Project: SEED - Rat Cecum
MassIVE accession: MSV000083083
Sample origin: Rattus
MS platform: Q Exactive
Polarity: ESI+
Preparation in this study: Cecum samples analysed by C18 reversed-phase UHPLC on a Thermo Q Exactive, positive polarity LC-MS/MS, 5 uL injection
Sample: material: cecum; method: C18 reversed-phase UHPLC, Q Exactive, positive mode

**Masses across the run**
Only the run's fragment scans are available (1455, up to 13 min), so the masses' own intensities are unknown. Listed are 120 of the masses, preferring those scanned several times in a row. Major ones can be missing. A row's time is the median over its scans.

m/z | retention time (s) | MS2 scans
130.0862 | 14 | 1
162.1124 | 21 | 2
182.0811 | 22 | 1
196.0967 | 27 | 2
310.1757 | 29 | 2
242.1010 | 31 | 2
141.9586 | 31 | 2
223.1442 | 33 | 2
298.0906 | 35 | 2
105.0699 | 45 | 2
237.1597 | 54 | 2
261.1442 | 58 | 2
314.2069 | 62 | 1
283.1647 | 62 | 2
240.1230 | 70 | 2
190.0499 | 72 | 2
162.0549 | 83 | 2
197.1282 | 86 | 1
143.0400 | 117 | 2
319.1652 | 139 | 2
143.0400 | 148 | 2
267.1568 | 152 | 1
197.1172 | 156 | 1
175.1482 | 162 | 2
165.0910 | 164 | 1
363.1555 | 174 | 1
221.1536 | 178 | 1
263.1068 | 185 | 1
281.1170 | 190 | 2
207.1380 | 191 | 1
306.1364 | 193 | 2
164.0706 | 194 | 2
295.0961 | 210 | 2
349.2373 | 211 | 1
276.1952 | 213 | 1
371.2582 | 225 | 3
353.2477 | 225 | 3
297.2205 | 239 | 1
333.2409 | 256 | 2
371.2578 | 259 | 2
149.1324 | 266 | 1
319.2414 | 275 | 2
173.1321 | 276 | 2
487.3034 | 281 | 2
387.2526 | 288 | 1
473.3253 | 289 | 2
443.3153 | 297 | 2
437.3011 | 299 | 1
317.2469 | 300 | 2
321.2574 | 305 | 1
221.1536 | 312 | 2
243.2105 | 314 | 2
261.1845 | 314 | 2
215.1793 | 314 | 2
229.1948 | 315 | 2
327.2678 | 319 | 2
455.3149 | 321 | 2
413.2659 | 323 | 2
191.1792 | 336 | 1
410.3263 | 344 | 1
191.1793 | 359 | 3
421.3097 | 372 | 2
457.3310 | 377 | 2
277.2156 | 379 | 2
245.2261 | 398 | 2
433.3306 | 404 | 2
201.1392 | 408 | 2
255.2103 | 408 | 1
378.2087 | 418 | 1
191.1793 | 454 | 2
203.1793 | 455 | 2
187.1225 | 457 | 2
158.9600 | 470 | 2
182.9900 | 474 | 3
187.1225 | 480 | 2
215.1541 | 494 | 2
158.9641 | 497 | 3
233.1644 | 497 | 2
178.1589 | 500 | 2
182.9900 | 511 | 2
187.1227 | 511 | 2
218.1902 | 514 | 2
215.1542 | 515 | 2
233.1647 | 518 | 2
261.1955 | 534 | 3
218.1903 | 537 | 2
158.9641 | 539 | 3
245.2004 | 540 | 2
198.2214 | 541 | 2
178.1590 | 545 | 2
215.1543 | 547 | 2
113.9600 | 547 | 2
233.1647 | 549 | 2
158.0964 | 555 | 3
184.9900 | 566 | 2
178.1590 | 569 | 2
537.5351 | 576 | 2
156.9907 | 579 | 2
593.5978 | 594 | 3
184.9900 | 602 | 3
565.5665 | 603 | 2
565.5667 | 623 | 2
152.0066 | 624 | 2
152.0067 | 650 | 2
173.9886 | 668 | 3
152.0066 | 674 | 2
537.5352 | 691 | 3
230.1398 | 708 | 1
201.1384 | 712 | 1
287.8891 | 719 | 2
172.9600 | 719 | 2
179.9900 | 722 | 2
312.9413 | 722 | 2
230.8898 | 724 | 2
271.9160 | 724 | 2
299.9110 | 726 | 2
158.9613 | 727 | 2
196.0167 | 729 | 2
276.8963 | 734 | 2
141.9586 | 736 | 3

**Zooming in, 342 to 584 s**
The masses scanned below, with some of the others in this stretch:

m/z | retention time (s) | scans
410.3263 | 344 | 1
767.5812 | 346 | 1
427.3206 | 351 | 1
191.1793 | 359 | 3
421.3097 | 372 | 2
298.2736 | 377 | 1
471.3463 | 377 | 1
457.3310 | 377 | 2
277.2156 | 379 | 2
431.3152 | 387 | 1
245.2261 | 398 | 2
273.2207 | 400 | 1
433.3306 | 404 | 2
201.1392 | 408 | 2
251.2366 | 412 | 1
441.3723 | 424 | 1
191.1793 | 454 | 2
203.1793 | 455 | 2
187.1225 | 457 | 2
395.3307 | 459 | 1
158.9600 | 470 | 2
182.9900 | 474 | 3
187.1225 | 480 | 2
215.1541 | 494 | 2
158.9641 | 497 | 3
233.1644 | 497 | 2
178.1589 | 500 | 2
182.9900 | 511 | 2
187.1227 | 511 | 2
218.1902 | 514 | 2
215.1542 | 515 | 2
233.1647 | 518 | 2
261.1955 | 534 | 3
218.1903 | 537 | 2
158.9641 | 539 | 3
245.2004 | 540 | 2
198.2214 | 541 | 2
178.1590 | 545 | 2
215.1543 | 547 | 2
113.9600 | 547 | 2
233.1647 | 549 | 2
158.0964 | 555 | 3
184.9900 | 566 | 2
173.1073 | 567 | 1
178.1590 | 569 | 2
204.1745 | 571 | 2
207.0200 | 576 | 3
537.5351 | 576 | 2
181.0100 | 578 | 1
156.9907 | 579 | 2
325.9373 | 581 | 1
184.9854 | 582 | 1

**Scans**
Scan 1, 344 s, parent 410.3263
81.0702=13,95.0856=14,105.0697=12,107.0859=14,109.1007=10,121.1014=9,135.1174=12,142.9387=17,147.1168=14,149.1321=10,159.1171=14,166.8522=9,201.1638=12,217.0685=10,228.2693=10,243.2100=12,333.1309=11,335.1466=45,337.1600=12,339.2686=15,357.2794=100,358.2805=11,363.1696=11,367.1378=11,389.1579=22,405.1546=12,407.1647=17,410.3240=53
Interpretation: Composition C24H44NO4+; not identified further.
Candidates for C24H40O4 [M+NH4]+, with the chance of each: Hyodeoxycholic acid, CC(CCC(=O)O)C1CCC2C3CC(O)C4CC(O)CCC4(C)C3CCC12C (0.10); Deoxycholic acid, CC(CCC(=O)O)C1CCC2C3CCC4CC(O)CCC4(C)C3CC(O)C12C (0.05); Isodeoxycholic acid, CC(CCC(=O)O)C1CCC2C3C(O)CC4CCCCC4(C)C3CC(O)C12C (0.04); not listed (0.81)
Peaks: 81.0702 C6H9+; 95.0856 C7H11+; 105.0697 C8H9+; 107.0859 C8H11+; 109.1007 C8H13+; 121.1014 C9H13+; 135.1174 C10H15+; 147.1168 C11H15+; 149.1321 C11H17+; 159.1171 C12H15+; 201.1638 C15H21+; 228.2693 C15H34N+; 339.2686 C24H35O+; 357.2794 C24H37O2+; 410.3240 precursor

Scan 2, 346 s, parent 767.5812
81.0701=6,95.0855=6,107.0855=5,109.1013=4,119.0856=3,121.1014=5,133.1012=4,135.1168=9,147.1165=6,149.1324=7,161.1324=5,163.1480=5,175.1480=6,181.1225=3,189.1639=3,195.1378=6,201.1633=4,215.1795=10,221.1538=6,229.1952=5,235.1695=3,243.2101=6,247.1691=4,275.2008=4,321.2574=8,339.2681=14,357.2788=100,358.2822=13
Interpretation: Tentatively CC(CCC(=O)OC1CCC2(C)C(CCC3C2CC(O)C2(C)C(C(C)CCC(=O)O)CCC32)C1)C1CCC2C3CCC4CC(O)CCC4(C)C3CC(O)C12C or a related isomer (C48H78O7, [M+H]+).
Peaks: 81.0701 C6H9+; 95.0855 C7H11+; 107.0855 C8H11+; 109.1013 C8H13+; 121.1014 C9H13+; 133.1012 C10H13+; 135.1168 C10H15+; 147.1165 C11H15+; 149.1324 C11H17+; 161.1324 C12H17+; 163.1480 C12H19+; 175.1480 C13H19+; 195.1378 C12H19O2+; 215.1795 C16H23+; 221.1538 C14H21O2+; 229.1952 C17H25+; 243.2101 C18H27+; 247.1691 C16H23O2+; 275.2008 C18H27O2+; 321.2574 C24H33+; 339.2681 C24H35O+; 357.2788 C24H37O2+

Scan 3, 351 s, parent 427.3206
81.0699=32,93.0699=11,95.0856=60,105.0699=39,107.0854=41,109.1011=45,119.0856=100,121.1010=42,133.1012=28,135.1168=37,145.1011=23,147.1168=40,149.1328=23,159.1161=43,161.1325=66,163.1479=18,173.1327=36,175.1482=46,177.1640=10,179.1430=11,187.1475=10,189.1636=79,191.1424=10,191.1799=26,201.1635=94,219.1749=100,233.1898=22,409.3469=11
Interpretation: Composition C28H43O3+; not identified further.
Peaks: 81.0699 C6H9+; 93.0699 C7H9+; 95.0856 C7H11+; 105.0699 C8H9+; 107.0854 C8H11+; 109.1011 C8H13+; 119.0856 C9H11+; 121.1010 C9H13+; 133.1012 C10H13+; 135.1168 C10H15+; 145.1011 C11H13+; 147.1168 C11H15+; 149.1328 C11H17+; 159.1161 C12H15+; 161.1325 C12H17+; 163.1479 C12H19+; 173.1327 C13H17+; 175.1482 C13H19+; 177.1640 C13H21+; 179.1430 C12H19O+; 187.1475 C14H19+; 189.1636 C14H21+; 191.1424 C13H19O+; 191.1799 C14H23+; 201.1635 C15H21+; 219.1749 C15H23O+; 233.1898 C16H25O+

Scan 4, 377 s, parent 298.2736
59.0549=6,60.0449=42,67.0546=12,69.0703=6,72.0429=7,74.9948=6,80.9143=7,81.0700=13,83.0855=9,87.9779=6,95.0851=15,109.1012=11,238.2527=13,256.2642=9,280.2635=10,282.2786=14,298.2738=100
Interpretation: Composition C18H36NO2+; not identified further.
Peaks: 60.0449 C2H6NO+; 67.0546 C5H7+; 69.0703 C5H9+; 81.0700 C6H9+; 83.0855 C6H11+; 95.0851 C7H11+; 109.1012 C8H13+; 238.2527 C16H32N+; 256.2642 C16H34NO+; 280.2635 C18H34NO+; 298.2738 precursor

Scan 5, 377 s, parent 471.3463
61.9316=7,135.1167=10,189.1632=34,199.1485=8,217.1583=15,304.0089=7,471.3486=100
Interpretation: Composition C30H47O4+; not identified further.
Candidates for C30H46O4 [M+H]+, with the chance of each: CC12CC3C4=CCC5C6(C)CCC(O)C(C)(C)C6CCC5(C)C4(C)CCC3(C)C(O)C1OC2=O (0.17); C=C(C)C1CCC2(C(=O)OC)CCC3C(CCC4C3(C)CCC3C(C)(C)C(=O)C(O)CC34C)C12 (0.08); CC1(OC=O)CCC2(C)CCC3(C)C(=CC(=O)C4C5(C)CCC(O)C(C)(C)C5CCC43C)C2C1 (0.05); CC1(C(=O)O)CCC2(C)CCC3(C)C(=CCC4C5(C)C6OC6C(O)C(C)(C)C5CCC43C)C2C1 (0.04); not listed (0.66)
Peaks: 135.1167 C10H15+; 189.1632 C14H21+; 199.1485 C15H19+; 217.1583 C15H21O+; 471.3486 precursor

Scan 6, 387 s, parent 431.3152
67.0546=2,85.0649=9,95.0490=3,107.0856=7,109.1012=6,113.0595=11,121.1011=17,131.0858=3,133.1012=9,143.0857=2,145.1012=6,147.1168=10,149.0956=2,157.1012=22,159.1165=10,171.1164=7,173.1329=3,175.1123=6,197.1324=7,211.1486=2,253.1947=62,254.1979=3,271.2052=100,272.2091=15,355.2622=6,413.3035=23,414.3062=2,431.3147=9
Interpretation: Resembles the [M+H]+ spectrum of diosgenin (CC1CCC2(OC1)OC1CC3C4CC=C5CC(O)CCC5(C)C4CCC3(C)C1C2C, m/z 415.3207); the precursor differs by +O. (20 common, 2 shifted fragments) So [M+H]+ of C27H42O4. Most simply an extra oxygen (hydroxylated or oxidized form), position undetermined. The scaffold is a hypothesis.
Peaks: 95.0490 C6H7O+; 107.0856 C8H11+; 109.1012 C8H13+; 121.1011 C9H13+; 131.0858 C10H11+; 133.1012 C10H13+; 143.0857 C11H11+; 145.1012 C11H13+; 147.1168 C11H15+; 149.0956 C10H13O+; 157.1012 C12H13+; 159.1165 C12H15+; 171.1164 C13H15+; 173.1329 C13H17+; 175.1123 C12H15O+; 197.1324 C15H17+; 211.1486 C16H19+; 253.1947 C19H25+; 271.2052 C19H27O+; 431.3147 precursor

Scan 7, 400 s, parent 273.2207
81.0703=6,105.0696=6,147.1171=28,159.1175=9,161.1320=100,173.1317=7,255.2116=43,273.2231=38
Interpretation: Composition C19H29O+; not identified further.
Peaks: 81.0703 C6H9+; 105.0696 C8H9+; 147.1171 C11H15+; 159.1175 C12H15+; 161.1320 C12H17+; 173.1317 C13H17+; 255.2116 C19H27+; 273.2231 precursor

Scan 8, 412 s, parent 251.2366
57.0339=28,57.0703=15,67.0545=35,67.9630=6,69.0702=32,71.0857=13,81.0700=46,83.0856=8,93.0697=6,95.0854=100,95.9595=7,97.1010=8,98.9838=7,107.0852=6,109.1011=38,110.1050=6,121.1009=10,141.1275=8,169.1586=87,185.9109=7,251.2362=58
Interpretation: Composition C17H31O+; not identified further.
Peaks: 57.0339 C3H5O+; 57.0703 C4H9+; 67.0545 C5H7+; 69.0702 C5H9+; 71.0857 C5H11+; 81.0700 C6H9+; 83.0856 C6H11+; 93.0697 C7H9+; 95.0854 C7H11+; 97.1010 C7H13+; 107.0852 C8H11+; 109.1011 C8H13+; 121.1009 C9H13+; 141.1275 C9H17O+; 169.1586 C11H21O+; 251.2362 precursor

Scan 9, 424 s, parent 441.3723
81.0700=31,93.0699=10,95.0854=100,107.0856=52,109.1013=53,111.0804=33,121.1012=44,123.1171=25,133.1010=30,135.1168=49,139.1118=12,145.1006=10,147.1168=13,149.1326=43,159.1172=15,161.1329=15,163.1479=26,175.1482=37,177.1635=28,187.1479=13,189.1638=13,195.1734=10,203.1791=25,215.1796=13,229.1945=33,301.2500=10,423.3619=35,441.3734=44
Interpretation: C30H49O2+; most likely C30H48O2 as [M+H]+. No structure assigned.
Candidates, with the chance of each: Soyaspongenol C, CC1(C)C=CC2(C)CCC3(C)C(=CCC4C5(C)CCC(O)C(C)(CO)C5CCC43C)C2C1 as [M+H]+ (0.29); soyasapogenol B, CC1(C)CC(O)C2(C)CCC3(C)C(=CCC4C5(C)CCC(O)C(C)(CO)C5CCC43C)C2C1 as [M+H-H2O]+ (0.08); CC1C(=O)CCC2C1(C)CCC1C2(C)CCC2(C)C3CC(C)(CO)CCC3(CO)CCC12C as [M+H-H2O]+ (0.03); not listed (0.60)
Peaks: 81.0700 C6H9+; 93.0699 C7H9+; 95.0854 C7H11+; 107.0856 C8H11+; 109.1013 C8H13+; 111.0804 C7H11O+; 121.1012 C9H13+; 123.1171 C9H15+; 133.1010 C10H13+; 135.1168 C10H15+; 139.1118 C9H15O+; 145.1006 C11H13+; 147.1168 C11H15+; 149.1326 C11H17+; 159.1172 C12H15+; 161.1329 C12H17+; 163.1479 C12H19+; 175.1482 C13H19+; 177.1635 C13H21+; 187.1479 C14H19+; 189.1638 C14H21+; 195.1734 C13H23O+; 203.1791 C15H23+; 215.1796 C16H23+; 229.1945 C17H25+; 423.3619 C30H47O+; 441.3734 precursor

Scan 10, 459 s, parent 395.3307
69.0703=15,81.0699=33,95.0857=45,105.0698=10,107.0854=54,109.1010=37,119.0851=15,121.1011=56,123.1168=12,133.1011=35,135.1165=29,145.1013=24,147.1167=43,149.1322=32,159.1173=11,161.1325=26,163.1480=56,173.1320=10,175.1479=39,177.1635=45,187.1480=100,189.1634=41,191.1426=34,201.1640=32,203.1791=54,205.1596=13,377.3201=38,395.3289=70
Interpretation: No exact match. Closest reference: 17(21)-Hopen-6-one, CC(C)C1=C2CCC3(C)C(CCC4C5(C)CCCC(C)(C)C5C(=O)CC43C)C2(C)CC1 ([M+H]+ 425.3778), shifted by -30.0470 (-C2H6). 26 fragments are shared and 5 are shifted. Likely C28H42O, observed as [M+H]+. Treat the relationship as a lead only.
Peaks: 69.0703 C5H9+; 81.0699 C6H9+; 95.0857 C7H11+; 105.0698 C8H9+; 107.0854 C8H11+; 109.1010 C8H13+; 119.0851 C9H11+; 121.1011 C9H13+; 123.1168 C9H15+; 133.1011 C10H13+; 135.1165 C10H15+; 145.1013 C11H13+; 147.1167 C11H15+; 149.1322 C11H17+; 159.1173 C12H15+; 161.1325 C12H17+; 163.1480 C12H19+; 173.1320 C13H17+; 175.1479 C13H19+; 177.1635 C13H21+; 187.1480 C14H19+; 189.1634 C14H21+; 191.1426 C13H19O+; 201.1640 C15H21+; 203.1791 C15H23+; 377.3201 C28H41+; 395.3289 precursor

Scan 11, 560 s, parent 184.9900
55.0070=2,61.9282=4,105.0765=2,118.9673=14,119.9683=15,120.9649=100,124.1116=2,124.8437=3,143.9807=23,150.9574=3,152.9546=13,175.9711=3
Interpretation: Reads as inorganic or metal-containing ion.

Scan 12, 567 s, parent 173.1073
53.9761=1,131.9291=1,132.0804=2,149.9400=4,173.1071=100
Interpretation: Composition C11H13N2+; not identified further. This scan alone may not settle the call.

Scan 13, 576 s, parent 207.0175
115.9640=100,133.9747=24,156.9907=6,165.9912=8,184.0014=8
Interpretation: Reads as inorganic or metal-containing ion.

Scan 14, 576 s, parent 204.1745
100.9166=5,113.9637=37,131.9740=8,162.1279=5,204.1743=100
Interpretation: Ion formula probably C14H22N+. This scan alone may not settle the call.

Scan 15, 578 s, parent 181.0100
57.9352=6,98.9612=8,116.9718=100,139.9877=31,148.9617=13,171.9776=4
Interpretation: Reads as inorganic or metal-containing ion.

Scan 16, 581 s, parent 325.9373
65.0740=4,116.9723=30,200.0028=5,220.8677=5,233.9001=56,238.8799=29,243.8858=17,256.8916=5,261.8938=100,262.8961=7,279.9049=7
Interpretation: Reads as inorganic or metal-containing ion.

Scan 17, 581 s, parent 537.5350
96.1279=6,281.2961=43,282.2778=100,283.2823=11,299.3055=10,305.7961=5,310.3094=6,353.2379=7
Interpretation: Composition C34H69N2O2+; not identified further.

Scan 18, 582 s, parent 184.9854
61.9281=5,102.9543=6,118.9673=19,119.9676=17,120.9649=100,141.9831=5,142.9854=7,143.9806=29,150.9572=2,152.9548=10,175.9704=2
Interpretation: Reads as inorganic or metal-containing ion.

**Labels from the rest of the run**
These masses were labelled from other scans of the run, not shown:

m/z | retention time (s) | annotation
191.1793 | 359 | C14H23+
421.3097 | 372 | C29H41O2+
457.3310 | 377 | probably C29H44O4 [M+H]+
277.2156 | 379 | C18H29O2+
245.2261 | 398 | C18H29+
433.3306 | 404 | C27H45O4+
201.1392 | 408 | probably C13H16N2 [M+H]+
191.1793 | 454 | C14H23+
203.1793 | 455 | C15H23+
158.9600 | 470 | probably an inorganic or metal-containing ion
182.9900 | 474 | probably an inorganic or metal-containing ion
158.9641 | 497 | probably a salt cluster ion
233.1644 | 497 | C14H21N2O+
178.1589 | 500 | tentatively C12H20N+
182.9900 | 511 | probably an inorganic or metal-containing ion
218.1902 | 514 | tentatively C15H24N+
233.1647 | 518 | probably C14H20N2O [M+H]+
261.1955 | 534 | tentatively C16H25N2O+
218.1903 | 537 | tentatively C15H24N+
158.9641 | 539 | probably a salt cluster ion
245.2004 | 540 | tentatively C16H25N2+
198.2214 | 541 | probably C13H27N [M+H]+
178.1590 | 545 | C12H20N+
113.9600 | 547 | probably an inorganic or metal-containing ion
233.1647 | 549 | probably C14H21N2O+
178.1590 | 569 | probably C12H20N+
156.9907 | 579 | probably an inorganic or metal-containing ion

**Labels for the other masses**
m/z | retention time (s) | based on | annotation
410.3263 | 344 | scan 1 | C24H44NO4+
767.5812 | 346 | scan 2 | tentatively CC(CCC(=O)OC1CCC2(C)C(CCC3C2CC(O)C2(C)C(C(C)CCC(=O)O)CCC32)C1)C1CCC2C3CCC4CC(O)CCC4(C)C3CC(O)C12C or an isomer, C48H78O7 [M+H]+
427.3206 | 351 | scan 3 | C28H43O3+
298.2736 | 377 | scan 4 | C18H36NO2+
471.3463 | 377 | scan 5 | C30H47O4+
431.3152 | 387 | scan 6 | probably C27H42O4 [M+H]+
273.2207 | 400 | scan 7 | C19H29O+
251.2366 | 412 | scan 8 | C17H31O+
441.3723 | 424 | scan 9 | probably C30H48O2 [M+H]+
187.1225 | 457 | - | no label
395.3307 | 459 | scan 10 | probably C28H42O [M+H]+
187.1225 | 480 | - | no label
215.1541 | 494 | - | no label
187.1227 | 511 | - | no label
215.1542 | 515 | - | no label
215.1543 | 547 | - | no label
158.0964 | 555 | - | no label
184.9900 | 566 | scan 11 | probably an inorganic or metal-containing ion
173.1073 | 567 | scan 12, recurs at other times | probably C11H13N2+ (perhaps background, or a peak's tail)
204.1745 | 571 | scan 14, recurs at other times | tentatively C14H22N+ (perhaps background, or a peak's tail)
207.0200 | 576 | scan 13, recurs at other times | probably an inorganic or metal-containing ion (perhaps background, or a peak's tail)
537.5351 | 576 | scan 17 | probably C34H69N2O2+
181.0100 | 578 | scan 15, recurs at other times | probably an inorganic or metal-containing ion (perhaps background, or a peak's tail)
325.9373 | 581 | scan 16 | probably an inorganic or metal-containing ion
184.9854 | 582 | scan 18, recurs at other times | probably an inorganic or metal-containing ion (perhaps background, or a peak's tail)